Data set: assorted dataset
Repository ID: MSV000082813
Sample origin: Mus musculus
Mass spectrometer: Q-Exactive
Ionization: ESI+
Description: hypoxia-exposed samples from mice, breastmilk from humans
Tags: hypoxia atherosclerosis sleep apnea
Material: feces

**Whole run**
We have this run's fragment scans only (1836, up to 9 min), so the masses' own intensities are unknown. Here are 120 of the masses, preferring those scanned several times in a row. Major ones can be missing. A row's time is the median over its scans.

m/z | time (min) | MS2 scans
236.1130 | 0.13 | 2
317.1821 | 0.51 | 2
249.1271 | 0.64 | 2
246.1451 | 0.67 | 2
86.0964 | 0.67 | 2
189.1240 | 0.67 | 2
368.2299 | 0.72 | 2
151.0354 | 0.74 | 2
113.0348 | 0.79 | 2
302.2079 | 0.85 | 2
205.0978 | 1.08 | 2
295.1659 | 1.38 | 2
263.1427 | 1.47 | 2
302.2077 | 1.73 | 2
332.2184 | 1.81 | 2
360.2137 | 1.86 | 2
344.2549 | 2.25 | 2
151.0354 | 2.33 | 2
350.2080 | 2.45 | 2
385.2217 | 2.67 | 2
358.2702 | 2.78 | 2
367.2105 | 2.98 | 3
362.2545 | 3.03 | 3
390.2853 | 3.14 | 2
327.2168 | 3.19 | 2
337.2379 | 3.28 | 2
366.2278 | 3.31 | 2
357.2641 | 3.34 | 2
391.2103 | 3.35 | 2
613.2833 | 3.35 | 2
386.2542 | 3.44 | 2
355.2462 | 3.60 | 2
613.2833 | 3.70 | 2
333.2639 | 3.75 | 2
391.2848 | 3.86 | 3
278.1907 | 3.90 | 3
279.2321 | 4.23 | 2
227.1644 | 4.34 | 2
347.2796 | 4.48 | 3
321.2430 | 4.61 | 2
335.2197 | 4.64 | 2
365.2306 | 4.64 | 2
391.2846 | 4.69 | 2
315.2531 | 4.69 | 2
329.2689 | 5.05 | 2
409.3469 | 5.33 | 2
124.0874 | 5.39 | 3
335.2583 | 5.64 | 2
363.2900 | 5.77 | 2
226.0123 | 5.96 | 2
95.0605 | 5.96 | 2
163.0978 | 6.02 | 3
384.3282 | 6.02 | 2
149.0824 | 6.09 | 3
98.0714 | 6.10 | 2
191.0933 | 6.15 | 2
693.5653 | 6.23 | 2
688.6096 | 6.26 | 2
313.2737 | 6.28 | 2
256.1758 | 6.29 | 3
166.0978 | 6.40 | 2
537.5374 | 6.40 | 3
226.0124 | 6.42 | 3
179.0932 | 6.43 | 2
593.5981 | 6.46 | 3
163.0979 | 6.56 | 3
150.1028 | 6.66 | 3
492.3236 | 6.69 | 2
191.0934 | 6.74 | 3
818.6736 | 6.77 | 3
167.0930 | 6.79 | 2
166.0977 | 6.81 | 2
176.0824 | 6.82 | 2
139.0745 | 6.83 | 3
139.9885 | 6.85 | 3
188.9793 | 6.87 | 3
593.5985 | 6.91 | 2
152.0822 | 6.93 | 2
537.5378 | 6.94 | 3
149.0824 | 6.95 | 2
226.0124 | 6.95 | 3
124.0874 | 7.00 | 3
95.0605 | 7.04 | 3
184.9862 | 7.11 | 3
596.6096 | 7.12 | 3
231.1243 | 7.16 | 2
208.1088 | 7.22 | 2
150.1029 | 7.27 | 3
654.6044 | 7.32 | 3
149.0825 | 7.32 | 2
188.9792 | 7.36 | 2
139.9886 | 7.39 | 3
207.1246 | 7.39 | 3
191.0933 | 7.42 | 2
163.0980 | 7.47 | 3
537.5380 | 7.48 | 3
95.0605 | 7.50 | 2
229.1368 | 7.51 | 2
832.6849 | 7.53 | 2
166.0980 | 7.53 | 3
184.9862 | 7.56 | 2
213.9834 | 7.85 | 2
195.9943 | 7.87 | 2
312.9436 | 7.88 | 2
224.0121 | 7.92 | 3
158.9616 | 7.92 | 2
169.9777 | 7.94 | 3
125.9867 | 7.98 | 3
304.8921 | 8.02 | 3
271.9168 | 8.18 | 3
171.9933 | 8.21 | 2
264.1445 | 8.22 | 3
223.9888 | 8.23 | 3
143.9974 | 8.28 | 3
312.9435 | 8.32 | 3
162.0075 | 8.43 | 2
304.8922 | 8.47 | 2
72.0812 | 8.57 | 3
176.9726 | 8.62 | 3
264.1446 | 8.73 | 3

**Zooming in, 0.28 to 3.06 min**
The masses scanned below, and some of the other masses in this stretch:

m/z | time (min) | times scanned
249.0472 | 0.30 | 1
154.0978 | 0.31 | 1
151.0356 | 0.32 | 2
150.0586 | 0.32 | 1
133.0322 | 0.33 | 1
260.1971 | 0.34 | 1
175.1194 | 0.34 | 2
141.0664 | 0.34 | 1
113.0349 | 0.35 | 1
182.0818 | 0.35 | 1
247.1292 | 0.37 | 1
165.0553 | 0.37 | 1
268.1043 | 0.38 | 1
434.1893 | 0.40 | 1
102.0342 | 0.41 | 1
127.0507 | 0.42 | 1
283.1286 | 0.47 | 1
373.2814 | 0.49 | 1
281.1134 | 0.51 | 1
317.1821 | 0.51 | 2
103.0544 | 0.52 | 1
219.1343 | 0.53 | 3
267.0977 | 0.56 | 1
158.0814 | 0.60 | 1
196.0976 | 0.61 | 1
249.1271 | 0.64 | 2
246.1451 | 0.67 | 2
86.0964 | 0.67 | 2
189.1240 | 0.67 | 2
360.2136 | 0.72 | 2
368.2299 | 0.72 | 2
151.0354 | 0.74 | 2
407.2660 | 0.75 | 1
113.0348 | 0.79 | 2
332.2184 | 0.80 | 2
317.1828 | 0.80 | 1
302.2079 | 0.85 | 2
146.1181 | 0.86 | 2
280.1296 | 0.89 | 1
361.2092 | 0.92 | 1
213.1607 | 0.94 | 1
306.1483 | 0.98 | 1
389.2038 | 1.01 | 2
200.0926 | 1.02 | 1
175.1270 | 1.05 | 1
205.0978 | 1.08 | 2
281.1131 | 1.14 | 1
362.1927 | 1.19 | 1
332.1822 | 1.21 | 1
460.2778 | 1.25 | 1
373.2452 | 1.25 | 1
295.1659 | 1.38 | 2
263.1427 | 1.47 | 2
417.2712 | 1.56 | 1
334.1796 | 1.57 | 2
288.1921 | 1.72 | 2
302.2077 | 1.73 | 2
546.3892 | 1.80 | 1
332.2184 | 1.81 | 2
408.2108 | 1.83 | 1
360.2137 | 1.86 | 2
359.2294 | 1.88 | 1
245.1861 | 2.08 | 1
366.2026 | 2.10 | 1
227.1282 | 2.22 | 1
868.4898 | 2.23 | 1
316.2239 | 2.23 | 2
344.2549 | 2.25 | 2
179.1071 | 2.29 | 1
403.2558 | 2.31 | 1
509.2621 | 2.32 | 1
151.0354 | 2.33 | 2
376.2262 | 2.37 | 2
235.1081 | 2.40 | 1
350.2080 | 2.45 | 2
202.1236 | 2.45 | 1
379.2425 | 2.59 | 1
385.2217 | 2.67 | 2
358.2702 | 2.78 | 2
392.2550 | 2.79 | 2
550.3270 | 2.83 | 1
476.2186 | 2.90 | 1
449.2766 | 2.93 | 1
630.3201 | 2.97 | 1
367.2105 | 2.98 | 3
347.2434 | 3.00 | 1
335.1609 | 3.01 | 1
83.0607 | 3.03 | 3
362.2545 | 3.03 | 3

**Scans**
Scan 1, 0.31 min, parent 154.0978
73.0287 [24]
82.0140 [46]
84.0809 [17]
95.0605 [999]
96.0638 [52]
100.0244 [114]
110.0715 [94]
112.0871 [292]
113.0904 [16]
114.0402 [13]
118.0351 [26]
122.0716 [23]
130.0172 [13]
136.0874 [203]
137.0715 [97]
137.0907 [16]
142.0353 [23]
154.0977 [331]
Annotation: Likely N-Acetylhistamine, CC(=O)NCCc1c[nH]cn1 (C7H11N3O, [M+H]+).
Annotated peaks:
95.0605 C5H7N2+ (*CCc1c[nH]cn1)
110.0715 C5H8N3+ (C2H4O lost)
112.0871 C5H10N3+ (C2H2O lost)
136.0874 C7H10N3+ (H2O lost)
137.0715 C7H9N2O+ (NH3 lost)
154.0977 C7H12N3O+ (precursor)
Candidates for C7H11N3O [M+H]+, with the chance of each:
N-Acetylhistamine, CC(=O)NCCc1c[nH]cn1, p=0.72
none of these, p=0.28

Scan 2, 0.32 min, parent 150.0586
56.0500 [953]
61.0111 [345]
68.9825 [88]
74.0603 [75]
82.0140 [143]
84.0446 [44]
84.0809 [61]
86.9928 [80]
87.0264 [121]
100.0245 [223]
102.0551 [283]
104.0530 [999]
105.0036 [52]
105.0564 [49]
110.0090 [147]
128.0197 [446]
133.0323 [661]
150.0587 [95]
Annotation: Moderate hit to Methionine, CSCCC(N)C(=O)O; C5H11NO2S as [M+H]+. The formula is firmer than the structure. (Carboxylic acids and derivatives).
Annotated peaks:
56.0500 C3H6N+ (C2H6O2S lost)
61.0111 C2H5S+ (C3H7NO2 lost)
74.0603 C3H8NO+ (C2H4OS lost)
84.0446 C4H6NO+
87.0264 C4H7S+ (CH5NO2 lost)
102.0551 C4H8NO2+ (CH4S lost)
104.0530 C4H10NS+ (CH2O2 lost)
133.0323 C5H9O2S+ (NH3 lost)
150.0587 C5H12NO2S+ (precursor)

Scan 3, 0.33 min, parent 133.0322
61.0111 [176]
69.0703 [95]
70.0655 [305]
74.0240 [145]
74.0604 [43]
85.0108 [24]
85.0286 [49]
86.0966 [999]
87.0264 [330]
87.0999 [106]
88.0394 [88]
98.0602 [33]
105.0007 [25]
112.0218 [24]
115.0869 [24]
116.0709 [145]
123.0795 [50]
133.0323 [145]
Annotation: Appears at about the same time as scan 2, and the two masses fit one molecule, C5H11NO2S, as [M+H]+ there and [M+H-NH3]+ here. Without that clue: Mass differences fit CH2O2 to 87.0264. Low-mass fragments fit 69.0703 C5H9+.

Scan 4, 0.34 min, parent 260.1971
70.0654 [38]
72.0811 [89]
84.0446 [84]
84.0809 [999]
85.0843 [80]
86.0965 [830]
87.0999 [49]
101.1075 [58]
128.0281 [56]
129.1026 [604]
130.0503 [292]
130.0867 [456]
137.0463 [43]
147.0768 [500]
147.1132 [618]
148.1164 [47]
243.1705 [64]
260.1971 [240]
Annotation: Ion C12H26N3O3+, likely [M+H]+ of C12H25N3O3; structure open. Likely class: Carboxylic acids and derivatives.
Annotated peaks:
72.0811 C4H10N+
84.0446 C4H6NO+
84.0809 C5H10N+
86.0965 C5H12N+
101.1075 C5H13N2+
129.1026 C6H13N2O+
130.0503 C5H8NO3+
130.0867 C6H12NO2+
147.0768 C5H11N2O3+
147.1132 C6H15N2O2+
243.1705 C12H23N2O3+ (NH3 lost)
260.1971 C12H26N3O3+ (precursor)
Candidates for C12H25N3O3 [M+H]+, with the chance of each:
isoleucyl-lysine, CCC(C)C(N)C(=O)NC(CCCCN)C(=O)O, p=0.20
leucyllysine, CC(C)CC(N)C(=O)NC(CCCCN)C(=O)O, p=0.12
none of these, p=0.68

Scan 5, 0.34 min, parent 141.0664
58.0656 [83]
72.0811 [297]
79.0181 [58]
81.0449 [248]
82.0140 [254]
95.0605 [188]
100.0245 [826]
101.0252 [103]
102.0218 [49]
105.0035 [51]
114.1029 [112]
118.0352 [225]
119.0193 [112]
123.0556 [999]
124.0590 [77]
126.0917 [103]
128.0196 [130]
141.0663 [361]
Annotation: Likely imidazole propionate, O=C(O)CCc1c[nH]cn1 (C6H8N2O2, [M+H]+). Much of the strong signal is not assigned to this ion.

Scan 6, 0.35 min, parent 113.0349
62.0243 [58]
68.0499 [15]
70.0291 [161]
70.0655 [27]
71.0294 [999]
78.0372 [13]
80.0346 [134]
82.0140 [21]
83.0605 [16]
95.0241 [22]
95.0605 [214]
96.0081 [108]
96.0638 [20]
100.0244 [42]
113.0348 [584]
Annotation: Ion C4H5N2O2+, likely [M+H]+ of C4H4N2O2; structure open. Much of the strong signal is not assigned to this ion.

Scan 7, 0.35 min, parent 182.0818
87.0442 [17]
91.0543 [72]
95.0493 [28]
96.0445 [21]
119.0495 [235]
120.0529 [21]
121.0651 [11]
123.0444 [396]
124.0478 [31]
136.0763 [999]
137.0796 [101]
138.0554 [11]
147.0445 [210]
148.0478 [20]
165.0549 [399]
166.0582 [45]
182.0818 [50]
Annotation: [M+H]+, C9H11NO3, NC(Cc1ccc(O)cc1)C(=O)O, Tyrosine [level 2]. Belongs to Organic acids and derivatives / Carboxylic acids and derivatives.
Annotated peaks:
91.0543 C7H7+ (C2H5NO3 lost)
95.0493 C6H7O+ (C3H5NO2 lost)
119.0495 C8H7O+ (CH5NO2 lost)
121.0651 C8H9O+ (CH3NO2 lost)
123.0444 C7H7O2+ (C2H5NO lost)
136.0763 C8H10NO+ (CH2O2 lost)
147.0445 C9H7O2+ (H2O + NH3 lost)
165.0549 C9H9O3+ (NH3 lost)
182.0818 C9H12NO3+ (precursor)

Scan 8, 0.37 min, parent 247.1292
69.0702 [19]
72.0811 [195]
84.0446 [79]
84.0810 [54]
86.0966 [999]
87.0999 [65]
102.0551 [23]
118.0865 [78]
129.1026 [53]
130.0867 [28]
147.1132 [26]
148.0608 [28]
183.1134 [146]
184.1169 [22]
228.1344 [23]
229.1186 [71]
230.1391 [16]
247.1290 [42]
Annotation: Ion C10H19N2O5+, likely [M+H]+ of C10H18N2O5; structure open. Likely class: Carboxylic acids and derivatives.
Annotated peaks:
72.0811 C4H10N+
84.0446 C4H6NO+
84.0810 C5H10N+
86.0966 C5H12N+
118.0865 C5H12NO2+
129.1026 C6H13N2O+
183.1134 C9H15N2O2+ (CH2O2 + H2O lost)
229.1186 C10H17N2O4+ (H2O lost)
247.1290 C10H19N2O5+ (precursor)
Candidates for C10H18N2O5 [M+H]+, with the chance of each:
Ile-Asp, CCC(C)C(N)C(=O)NC(CC(=O)O)C(=O)O, p=0.13
Leu-Asp, CC(C)CC(N)C(=O)NC(CC(=O)O)C(=O)O, p=0.11
Asp-Ile, CCC(C)C(NC(=O)C(N)CC(=O)O)C(=O)O, p=0.07
none of these, p=0.69

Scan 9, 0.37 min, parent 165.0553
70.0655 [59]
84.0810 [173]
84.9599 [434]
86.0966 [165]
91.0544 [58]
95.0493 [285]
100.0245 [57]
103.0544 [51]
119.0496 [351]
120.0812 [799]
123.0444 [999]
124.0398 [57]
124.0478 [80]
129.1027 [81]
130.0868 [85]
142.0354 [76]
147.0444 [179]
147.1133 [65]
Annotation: Comes out with scan 7, and the two masses fit one molecule, C9H11NO3, as [M+H]+ there and [M+H-NH3]+ here. From this scan alone: Mass differences fit H2O to 147.0444, C2H2O to 123.0444, CH2O2 to 119.0496. Low-mass fragments fit 130.0868 C6H12NO2+, 124.0398 C6H6NO2+, 123.0444 C7H7O2+, 103.0544 C8H7+, 95.0493 C6H7O+, 91.0544 C7H7+, 86.0966 C5H12N+. Often a marker: 86.0966 (leucine or isoleucine immonium); isomers are possible.

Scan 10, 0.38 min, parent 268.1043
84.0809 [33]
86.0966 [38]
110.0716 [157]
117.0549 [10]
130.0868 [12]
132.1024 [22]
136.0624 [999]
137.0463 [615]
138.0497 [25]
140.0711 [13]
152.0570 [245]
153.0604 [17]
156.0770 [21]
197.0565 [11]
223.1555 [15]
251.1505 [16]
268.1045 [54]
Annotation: Likely Adenosine, Nc1ncnc2c1ncn2C1OC(CO)C(O)C1O (C10H13N5O4, [M+H]+). Likely class: Purine nucleosides.
Annotated peaks:
110.0716 C5H8N3+
136.0624 C5H6N5+ protonated adenine
137.0463 C5H5N4O+
152.0570 C5H6N5O+
268.1045 C10H14N5O4+ (precursor)
Candidates for C10H13N5O4 [M+H]+, with the chance of each:
Adenosine, Nc1ncnc2c1ncn2C1OC(CO)C(O)C1O, p=0.79
none of these, p=0.21

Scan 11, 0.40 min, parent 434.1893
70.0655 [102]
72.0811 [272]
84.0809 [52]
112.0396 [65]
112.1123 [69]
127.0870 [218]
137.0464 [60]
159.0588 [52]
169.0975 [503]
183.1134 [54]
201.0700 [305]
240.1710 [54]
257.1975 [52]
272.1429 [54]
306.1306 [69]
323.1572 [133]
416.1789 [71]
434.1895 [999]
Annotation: Ion C17H32N5O4S2+, likely [M+H]+ of C17H31N5O4S2; structure open. Likely class: Carboxylic acids and derivatives.
Annotated peaks:
70.0655 C4H8N+
72.0811 C4H10N+
84.0809 C5H10N+
112.0396 C5H6NO2+
112.1123 C7H14N+
127.0870 C6H11N2O+
159.0588 C6H11N2OS+
169.0975 C8H13N2O2+
183.1134 C9H15N2O2+
240.1710 C12H22N3O2+
257.1975 C12H25N4O2+
272.1429 C12H22N3O2S+
306.1306 C12H24N3O2S2+
323.1572 C12H27N4O2S2+
416.1789 C17H30N5O3S2+ (H2O lost)
434.1895 C17H32N5O4S2+ (precursor)

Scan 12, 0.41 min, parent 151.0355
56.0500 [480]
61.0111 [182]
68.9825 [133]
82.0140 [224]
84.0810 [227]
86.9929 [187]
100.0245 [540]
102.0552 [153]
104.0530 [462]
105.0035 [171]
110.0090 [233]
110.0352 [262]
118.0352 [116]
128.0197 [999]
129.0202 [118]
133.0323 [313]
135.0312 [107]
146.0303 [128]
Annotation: Reads as magnesium adduct ion (MgC5H7N2O2+). A better scan would help confirm this.

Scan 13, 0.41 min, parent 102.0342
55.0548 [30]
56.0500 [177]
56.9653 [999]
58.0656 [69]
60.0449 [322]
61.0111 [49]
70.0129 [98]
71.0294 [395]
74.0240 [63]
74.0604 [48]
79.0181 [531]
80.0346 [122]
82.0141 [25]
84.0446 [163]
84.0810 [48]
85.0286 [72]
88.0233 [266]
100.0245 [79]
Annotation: No confident match or formula.

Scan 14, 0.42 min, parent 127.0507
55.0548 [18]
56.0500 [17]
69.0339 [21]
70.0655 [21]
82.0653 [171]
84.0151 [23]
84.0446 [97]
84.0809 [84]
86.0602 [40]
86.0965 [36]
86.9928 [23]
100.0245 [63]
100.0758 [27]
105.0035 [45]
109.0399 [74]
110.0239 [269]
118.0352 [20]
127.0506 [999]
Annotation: Likely Thymine, Cc1cnc(O)nc1O (C5H6N2O2, [M+H]+). Likely class: Diazines.
Annotated peaks:
55.0548 C4H7+ (CN2O2 lost)
56.0500 C3H6N+ (C2HNO2 lost)
69.0339 C4H5O+ (CH2N2O lost)
84.0446 C4H6NO+ (HNCO lost)
109.0399 C5H5N2O+ (H2O lost)
110.0239 C5H4NO2+ (NH3 lost)
127.0506 C5H7N2O2+ (precursor)
Candidates for C5H6N2O2 [M+H]+, with the chance of each:
Thymine, Cc1cnc(O)nc1O, p=0.85
none of these, p=0.15

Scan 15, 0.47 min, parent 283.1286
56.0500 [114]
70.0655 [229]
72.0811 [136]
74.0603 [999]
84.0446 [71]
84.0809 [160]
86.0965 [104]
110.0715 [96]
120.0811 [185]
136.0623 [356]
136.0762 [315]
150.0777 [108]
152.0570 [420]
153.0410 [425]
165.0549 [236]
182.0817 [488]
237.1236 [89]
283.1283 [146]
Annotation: Tentatively Thr-Tyr, CC(O)C(N)C(=O)NC(Cc1ccc(O)cc1)C(=O)O or a related isomer (C13H18N2O5, [M+H]+). Likely class: Carboxylic acids and derivatives.
Annotated peaks:
56.0500 C3H6N+
70.0655 C4H8N+
72.0811 C4H10N+
74.0603 C3H8NO+
84.0446 C4H6NO+
84.0809 C5H10N+
86.0965 C5H12N+
120.0811 C8H10N+
136.0762 C8H10NO+
165.0549 C9H9O3+
182.0817 C9H12NO3+
237.1236 C12H17N2O3+ (CH2O2 lost)
283.1283 C13H19N2O5+ (precursor)

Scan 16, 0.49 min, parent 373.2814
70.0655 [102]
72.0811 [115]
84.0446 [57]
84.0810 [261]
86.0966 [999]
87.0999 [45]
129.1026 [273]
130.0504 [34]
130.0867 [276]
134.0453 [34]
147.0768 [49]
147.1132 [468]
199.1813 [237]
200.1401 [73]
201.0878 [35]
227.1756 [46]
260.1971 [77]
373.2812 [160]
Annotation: Tentatively leucylisoleucyllysine, CCC(C)C(NC(=O)C(N)CC(C)C)C(=O)NC(CCCCN)C(=O)O or a related isomer (C18H36N4O4, [M+H]+). Likely class: Polypeptides.
Annotated peaks:
70.0655 C4H8N+
72.0811 C4H10N+
84.0446 C4H6NO+
84.0810 C5H10N+
86.0966 C5H12N+
129.1026 C6H13N2O+
130.0867 C6H12NO2+
147.0768 C5H11N2O3+
147.1132 C6H15N2O2+
199.1813 C11H23N2O+
200.1401 C9H18N3O2+
227.1756 C12H23N2O2+
260.1971 C12H26N3O3+
373.2812 C18H37N4O4+ (precursor)

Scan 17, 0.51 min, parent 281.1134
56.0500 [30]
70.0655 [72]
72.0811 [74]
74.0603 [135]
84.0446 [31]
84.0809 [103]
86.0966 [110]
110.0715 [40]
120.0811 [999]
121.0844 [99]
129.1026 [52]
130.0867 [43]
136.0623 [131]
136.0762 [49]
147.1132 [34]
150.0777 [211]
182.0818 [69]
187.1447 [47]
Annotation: [M+H]+ of C13H16N2O5; probably H-phe-asp-oh, NC(Cc1ccccc1)C(=O)NC(CC(=O)O)C(=O)O or a near isomer. Likely class: Carboxylic acids and derivatives.
Annotated peaks:
70.0655 C4H8N+
72.0811 C4H10N+
74.0603 C3H8NO+
84.0809 C5H10N+
86.0966 C5H12N+
120.0811 C8H10N+
129.1026 C6H13N2O+
130.0867 C6H12NO2+
136.0762 C8H10NO+
182.0818 C9H12NO3+ (C4H5NO2 lost)

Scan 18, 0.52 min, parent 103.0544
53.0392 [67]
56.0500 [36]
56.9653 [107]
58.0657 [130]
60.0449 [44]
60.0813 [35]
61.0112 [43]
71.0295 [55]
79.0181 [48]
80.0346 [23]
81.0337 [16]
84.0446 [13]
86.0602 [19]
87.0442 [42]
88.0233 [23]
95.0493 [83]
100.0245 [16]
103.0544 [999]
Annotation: Best ion formula, uncertain: C8H7+. The call may need more than this one scan.

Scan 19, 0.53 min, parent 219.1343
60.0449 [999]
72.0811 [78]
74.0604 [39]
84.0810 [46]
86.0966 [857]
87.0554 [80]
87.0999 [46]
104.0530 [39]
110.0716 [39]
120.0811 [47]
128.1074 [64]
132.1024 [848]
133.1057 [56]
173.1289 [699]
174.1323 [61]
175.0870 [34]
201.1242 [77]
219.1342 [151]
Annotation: Ion C9H19N2O4+, likely [M+H]+ of C9H18N2O4; structure open. Likely class: Carboxylic acids and derivatives.
Annotated peaks:
60.0449 C2H6NO+
72.0811 C4H10N+
84.0810 C5H10N+
86.0966 C5H12N+
87.0554 C3H7N2O+
120.0811 C8H10N+
128.1074 C7H14NO+ (C2H5NO3 lost)
132.1024 C6H14NO2+ (C3H5NO2 lost)
173.1289 C8H17N2O2+ (CH2O2 lost)
201.1242 C9H17N2O3+ (H2O lost)
219.1342 C9H19N2O4+ (precursor)

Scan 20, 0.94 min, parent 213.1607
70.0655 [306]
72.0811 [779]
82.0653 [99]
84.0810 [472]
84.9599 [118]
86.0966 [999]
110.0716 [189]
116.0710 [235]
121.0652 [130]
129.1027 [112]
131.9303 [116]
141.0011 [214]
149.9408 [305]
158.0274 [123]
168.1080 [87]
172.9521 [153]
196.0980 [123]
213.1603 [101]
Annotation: Best ion formula, uncertain: C11H21N2O2+.
Annotated peaks:
70.0655 C4H8N+
72.0811 C4H10N+
82.0653 C5H8N+
84.0810 C5H10N+
86.0966 C5H12N+
116.0710 C5H10NO2+ (C6H11N lost)
121.0652 C8H9O+
129.1027 C6H13N2O+ (C5H8O lost)
213.1603 C11H21N2O2+ (precursor)

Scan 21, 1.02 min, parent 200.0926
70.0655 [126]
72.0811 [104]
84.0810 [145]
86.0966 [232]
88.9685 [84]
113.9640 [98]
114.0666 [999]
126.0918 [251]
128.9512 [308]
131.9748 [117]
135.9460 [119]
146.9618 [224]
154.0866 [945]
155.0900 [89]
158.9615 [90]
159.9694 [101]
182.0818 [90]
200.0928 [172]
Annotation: Composition C9H14NO4+; not identified further.

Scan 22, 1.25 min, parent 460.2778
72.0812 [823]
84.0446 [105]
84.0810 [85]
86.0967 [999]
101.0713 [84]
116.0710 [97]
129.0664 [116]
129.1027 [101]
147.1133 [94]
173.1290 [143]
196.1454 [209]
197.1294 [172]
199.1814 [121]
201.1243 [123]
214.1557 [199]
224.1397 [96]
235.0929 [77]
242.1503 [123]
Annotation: Ion C20H38N5O7+, likely [M+H]+ of C20H37N5O7; structure open.
Annotated peaks:
72.0812 C4H10N+
84.0446 C4H6NO+
84.0810 C5H10N+
86.0967 C5H12N+
101.0713 C4H9N2O+
116.0710 C5H10NO2+
129.0664 C5H9N2O2+
129.1027 C6H13N2O+
147.1133 C6H15N2O2+
173.1290 C8H17N2O2+
196.1454 C10H18N3O+
197.1294 C10H17N2O2+
199.1814 C11H23N2O+
201.1243 C9H17N2O3+
214.1557 C10H20N3O2+
224.1397 C11H18N3O2+
235.0929 C8H15N2O6+
242.1503 C11H20N3O3+

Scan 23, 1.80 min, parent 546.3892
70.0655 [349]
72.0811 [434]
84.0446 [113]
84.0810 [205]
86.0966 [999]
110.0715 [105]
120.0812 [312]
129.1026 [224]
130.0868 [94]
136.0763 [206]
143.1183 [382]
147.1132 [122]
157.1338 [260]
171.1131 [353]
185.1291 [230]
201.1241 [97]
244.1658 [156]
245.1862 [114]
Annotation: Low-mass fragments fit 171.1131 C8H15N2O2+, 157.1338 C8H17N2O+, 147.1132 C6H15N2O2+, 143.1183 C7H15N2O+, 136.0763 C8H10NO+, 130.0868 C6H12NO2+, 129.1026 C6H13N2O+, 120.0812 C8H10N+, 110.0715 C5H8N3+, 86.0966 C5H12N+, 84.0810 C5H10N+, 84.0446 C4H6NO+, 72.0811 C4H10N+, 70.0655 C4H8N+. Often a marker: 136.0763 (tyrosine immonium), 120.0812 (phenylalanine immonium), 86.0966 (leucine or isoleucine immonium); isomers are possible.

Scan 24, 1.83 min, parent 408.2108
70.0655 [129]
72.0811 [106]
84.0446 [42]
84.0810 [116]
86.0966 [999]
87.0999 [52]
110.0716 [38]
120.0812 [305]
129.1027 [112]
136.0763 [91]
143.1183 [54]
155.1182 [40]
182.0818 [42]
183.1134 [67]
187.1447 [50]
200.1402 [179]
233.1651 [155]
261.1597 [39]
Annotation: Formula candidates: C18H31N3NaO6+ 0.11. Low-mass fragments fit 143.1183 C7H15N2O+, 136.0763 C8H10NO+, 129.1027 C6H13N2O+, 120.0812 C8H10N+, 86.0966 C5H12N+, 84.0810 C5H10N+, 72.0811 C4H10N+, 70.0655 C4H8N+. Often a marker: 120.0812 (phenylalanine immonium), 86.0966 (leucine or isoleucine immonium); isomers are possible.

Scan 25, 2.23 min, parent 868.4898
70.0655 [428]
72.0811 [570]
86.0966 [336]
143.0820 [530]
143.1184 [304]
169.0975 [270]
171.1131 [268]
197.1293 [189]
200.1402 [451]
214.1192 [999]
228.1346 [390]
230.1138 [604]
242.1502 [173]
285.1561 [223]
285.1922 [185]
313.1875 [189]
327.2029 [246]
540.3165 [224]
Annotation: Low-mass fragments fit 171.1131 C8H15N2O2+, 169.0975 C8H13N2O2+, 143.1184 C7H15N2O+, 143.0820 C6H11N2O2+, 86.0966 C5H12N+, 72.0811 C4H10N+, 70.0655 C4H8N+. Often a marker: 86.0966 (leucine or isoleucine immonium), 70.0655 (proline immonium); isomers are possible.

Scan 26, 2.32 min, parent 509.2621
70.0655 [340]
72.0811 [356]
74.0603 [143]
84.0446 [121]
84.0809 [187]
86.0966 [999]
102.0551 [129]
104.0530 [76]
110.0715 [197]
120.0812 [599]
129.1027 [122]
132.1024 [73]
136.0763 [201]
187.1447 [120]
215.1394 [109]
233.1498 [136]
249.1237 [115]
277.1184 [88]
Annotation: Composition C24H37N4O8+; not identified further. A better scan would help confirm this.
Annotated peaks:
70.0655 C4H8N+
72.0811 C4H10N+
74.0603 C3H8NO+
84.0446 C4H6NO+
84.0809 C5H10N+
86.0966 C5H12N+
102.0551 C4H8NO2+
110.0715 C5H8N3+
120.0812 C8H10N+
129.1027 C6H13N2O+
132.1024 C6H14NO2+
136.0763 C8H10NO+
187.1447 C9H19N2O2+
215.1394 C10H19N2O3+
233.1498 C10H21N2O4+
249.1237 C13H17N2O3+
277.1184 C14H17N2O4+

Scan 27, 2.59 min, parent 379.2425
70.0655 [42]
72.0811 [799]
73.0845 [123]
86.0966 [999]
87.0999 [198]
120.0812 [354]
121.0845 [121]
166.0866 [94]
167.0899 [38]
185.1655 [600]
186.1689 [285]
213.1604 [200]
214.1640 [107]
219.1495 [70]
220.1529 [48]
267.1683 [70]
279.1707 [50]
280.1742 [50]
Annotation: Tentatively Val-Ile-Phe, CCC(C)C(NC(=O)C(N)C(C)C)C(=O)NC(Cc1ccccc1)C(=O)O or a related isomer (C20H31N3O4, [M+H]+). Likely class: Polypeptides. What was isolated is the M+1 isotope of that ion.

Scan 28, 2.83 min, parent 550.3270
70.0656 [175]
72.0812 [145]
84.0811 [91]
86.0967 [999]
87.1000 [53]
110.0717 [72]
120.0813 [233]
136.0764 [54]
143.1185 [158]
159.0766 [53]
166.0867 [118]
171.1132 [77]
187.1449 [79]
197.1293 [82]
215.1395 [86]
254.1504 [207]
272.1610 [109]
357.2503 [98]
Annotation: Low-mass fragments fit 171.1132 C8H15N2O2+, 159.0766 C6H11N2O3+, 143.1185 C7H15N2O+, 136.0764 C8H10NO+, 120.0813 C8H10N+, 110.0717 C5H8N3+, 86.0967 C5H12N+, 84.0811 C5H10N+, 72.0812 C4H10N+, 70.0656 C4H8N+. Often a marker: 120.0813 (phenylalanine immonium), 86.0967 (leucine or isoleucine immonium), 70.0656 (proline immonium); isomers are possible.

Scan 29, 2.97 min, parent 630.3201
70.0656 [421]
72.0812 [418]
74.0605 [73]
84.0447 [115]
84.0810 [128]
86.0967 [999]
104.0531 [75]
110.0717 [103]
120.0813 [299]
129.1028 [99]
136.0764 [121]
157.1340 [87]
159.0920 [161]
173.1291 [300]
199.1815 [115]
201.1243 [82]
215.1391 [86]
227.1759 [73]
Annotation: Formula candidates: C24H48N5O14+ 0.37. Low-mass fragments fit 173.1291 C8H17N2O2+, 159.0920 C10H11N2+, 157.1340 C8H17N2O+, 136.0764 C8H10NO+, 129.1028 C6H13N2O+, 120.0813 C8H10N+, 110.0717 C5H8N3+, 86.0967 C5H12N+, 84.0810 C5H10N+, 84.0447 C4H6NO+, 74.0605 C3H8NO+, 72.0812 C4H10N+, 70.0656 C4H8N+. Often a marker: 159.0920 (tryptophan immonium), 120.0813 (phenylalanine immonium), 86.0967 (leucine or isoleucine immonium); isomers are possible.

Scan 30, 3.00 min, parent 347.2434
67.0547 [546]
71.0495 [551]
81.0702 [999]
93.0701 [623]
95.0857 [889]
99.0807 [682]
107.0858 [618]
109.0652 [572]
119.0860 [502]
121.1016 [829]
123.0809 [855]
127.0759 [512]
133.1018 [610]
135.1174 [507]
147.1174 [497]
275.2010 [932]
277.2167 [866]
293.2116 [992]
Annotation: Mass differences fit 3 H2O to 293.2116. Low-mass fragments fit 147.1174 C11H15+, 135.1174 C10H15+, 133.1018 C10H13+, 127.0759 C7H11O2+, 123.0809 C8H11O+, 121.1016 C9H13+, 119.0860 C9H11+, 109.0652 C7H9O+, 107.0858 C8H11+, 99.0807 C6H11O+, 95.0857 C7H11+, 93.0701 C7H9+, 81.0702 C6H9+, 71.0495 C4H7O+, 67.0547 C5H7+.

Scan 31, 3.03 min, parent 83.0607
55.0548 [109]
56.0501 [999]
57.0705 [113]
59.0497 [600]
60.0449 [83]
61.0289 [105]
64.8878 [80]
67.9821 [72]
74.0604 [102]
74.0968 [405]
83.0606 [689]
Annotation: Tentatively Fomepizole, Cc1cn[nH]c1 (C4H6N2, [M+H]+).

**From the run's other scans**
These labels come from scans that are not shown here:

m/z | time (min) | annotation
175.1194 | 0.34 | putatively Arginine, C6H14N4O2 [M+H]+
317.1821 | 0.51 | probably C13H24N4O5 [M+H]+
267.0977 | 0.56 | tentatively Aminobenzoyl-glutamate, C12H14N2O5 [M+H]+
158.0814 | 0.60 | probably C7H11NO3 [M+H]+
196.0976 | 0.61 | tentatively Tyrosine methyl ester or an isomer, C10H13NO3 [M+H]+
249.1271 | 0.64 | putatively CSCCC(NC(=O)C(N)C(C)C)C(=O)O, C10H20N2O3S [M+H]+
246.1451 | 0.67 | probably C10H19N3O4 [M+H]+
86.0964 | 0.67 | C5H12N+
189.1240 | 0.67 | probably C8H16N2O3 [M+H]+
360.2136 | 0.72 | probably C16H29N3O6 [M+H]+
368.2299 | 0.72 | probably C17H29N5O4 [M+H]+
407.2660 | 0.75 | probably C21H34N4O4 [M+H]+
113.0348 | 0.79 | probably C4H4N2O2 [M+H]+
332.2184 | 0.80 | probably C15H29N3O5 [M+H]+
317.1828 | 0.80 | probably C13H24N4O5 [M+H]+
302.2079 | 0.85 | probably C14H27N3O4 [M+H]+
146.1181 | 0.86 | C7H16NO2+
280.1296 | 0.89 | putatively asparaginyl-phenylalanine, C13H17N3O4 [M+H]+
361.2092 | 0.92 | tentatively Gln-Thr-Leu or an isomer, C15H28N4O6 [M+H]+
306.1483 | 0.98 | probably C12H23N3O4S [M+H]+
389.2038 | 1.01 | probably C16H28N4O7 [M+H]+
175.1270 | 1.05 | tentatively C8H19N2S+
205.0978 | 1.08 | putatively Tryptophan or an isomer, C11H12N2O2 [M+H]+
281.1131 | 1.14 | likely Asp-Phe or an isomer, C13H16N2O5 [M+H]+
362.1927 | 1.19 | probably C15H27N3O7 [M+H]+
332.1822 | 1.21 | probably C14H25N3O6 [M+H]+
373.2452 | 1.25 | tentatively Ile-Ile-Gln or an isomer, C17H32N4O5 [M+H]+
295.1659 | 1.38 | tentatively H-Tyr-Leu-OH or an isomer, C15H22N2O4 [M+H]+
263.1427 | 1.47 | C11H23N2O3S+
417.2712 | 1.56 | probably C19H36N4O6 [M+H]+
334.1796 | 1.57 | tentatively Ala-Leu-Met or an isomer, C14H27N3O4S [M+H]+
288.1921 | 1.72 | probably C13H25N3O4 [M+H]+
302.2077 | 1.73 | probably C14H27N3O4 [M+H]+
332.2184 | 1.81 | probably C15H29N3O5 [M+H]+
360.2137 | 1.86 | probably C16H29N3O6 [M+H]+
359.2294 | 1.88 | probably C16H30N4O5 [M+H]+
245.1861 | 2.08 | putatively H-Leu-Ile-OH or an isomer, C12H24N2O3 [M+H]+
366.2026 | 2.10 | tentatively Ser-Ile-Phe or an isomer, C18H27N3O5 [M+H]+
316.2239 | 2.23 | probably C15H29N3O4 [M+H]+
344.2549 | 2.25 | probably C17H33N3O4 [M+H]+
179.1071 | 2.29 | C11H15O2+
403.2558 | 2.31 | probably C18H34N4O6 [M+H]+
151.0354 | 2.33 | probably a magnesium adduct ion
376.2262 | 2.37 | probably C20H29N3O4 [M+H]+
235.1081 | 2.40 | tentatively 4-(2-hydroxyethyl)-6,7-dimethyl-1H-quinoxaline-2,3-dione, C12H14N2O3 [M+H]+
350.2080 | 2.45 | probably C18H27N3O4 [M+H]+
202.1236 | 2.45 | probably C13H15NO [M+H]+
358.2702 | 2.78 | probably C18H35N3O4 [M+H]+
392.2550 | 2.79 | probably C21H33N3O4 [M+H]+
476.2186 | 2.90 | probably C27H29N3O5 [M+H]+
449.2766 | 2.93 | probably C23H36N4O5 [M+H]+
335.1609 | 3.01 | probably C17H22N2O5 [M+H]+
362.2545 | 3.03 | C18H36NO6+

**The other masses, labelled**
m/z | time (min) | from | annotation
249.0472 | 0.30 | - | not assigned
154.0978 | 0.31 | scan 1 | likely N-Acetylhistamine, C7H11N3O [M+H]+
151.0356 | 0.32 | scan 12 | probably a magnesium adduct ion
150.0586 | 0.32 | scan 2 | tentatively Methionine or an isomer, C5H11NO2S [M+H]+
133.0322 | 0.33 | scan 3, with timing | probably [M+H-NH3]+ of the molecule that gives 150.0586 (tentatively Methionine or an isomer)
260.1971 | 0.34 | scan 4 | probably C12H25N3O3 [M+H]+
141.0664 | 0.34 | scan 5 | likely imidazole propionate, C6H8N2O2 [M+H]+ (the spectrum may be mixed)
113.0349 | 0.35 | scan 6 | probably C4H4N2O2 [M+H]+ (the spectrum may be mixed)
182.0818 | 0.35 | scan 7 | putatively Tyrosine, C9H11NO3 [M+H]+
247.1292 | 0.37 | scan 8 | probably C10H18N2O5 [M+H]+
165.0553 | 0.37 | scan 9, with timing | probably [M+H-NH3]+ of the molecule that gives 182.0818 (putatively Tyrosine)
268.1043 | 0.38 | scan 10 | likely Adenosine, C10H13N5O4 [M+H]+
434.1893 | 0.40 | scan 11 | probably C17H31N5O4S2 [M+H]+
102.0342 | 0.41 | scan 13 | not assigned
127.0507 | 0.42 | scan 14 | likely Thymine, C5H6N2O2 [M+H]+
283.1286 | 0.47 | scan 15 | tentatively Thr-Tyr or an isomer, C13H18N2O5 [M+H]+
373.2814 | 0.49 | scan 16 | tentatively leucylisoleucyllysine or an isomer, C18H36N4O4 [M+H]+
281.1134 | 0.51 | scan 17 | likely H-phe-asp-oh or an isomer, C13H16N2O5 [M+H]+
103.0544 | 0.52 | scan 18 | tentatively C8H7+
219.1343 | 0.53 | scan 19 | probably C9H18N2O4 [M+H]+
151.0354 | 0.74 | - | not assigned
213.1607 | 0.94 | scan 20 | tentatively C11H21N2O2+
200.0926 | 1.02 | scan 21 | probably C9H14NO4+
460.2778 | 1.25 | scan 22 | probably C20H37N5O7 [M+H]+
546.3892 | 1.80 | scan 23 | not assigned
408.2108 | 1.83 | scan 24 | not assigned
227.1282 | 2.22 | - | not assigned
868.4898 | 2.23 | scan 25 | not assigned
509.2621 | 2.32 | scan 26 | probably C24H37N4O8+
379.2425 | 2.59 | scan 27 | perhaps an isotope peak of C20H32N3O4+
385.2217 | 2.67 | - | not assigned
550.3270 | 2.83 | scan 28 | not assigned
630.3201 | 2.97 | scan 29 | not assigned
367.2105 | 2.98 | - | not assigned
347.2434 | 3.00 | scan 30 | not assigned
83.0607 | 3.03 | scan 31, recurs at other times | tentatively Fomepizole, C4H6N2 [M+H]+ (perhaps background, or a peak's tail)

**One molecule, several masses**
- At 0.32 min, 2 masses probably come from one molecule, tentatively Methionine or an isomer (C5H11NO2S): 150.0586 [M+H]+ and 133.0322 [M+H-NH3]+.
- At 0.35 min, 2 masses probably come from one molecule, putatively Tyrosine (C9H11NO3): 182.0818 [M+H]+ and 165.0553 [M+H-NH3]+.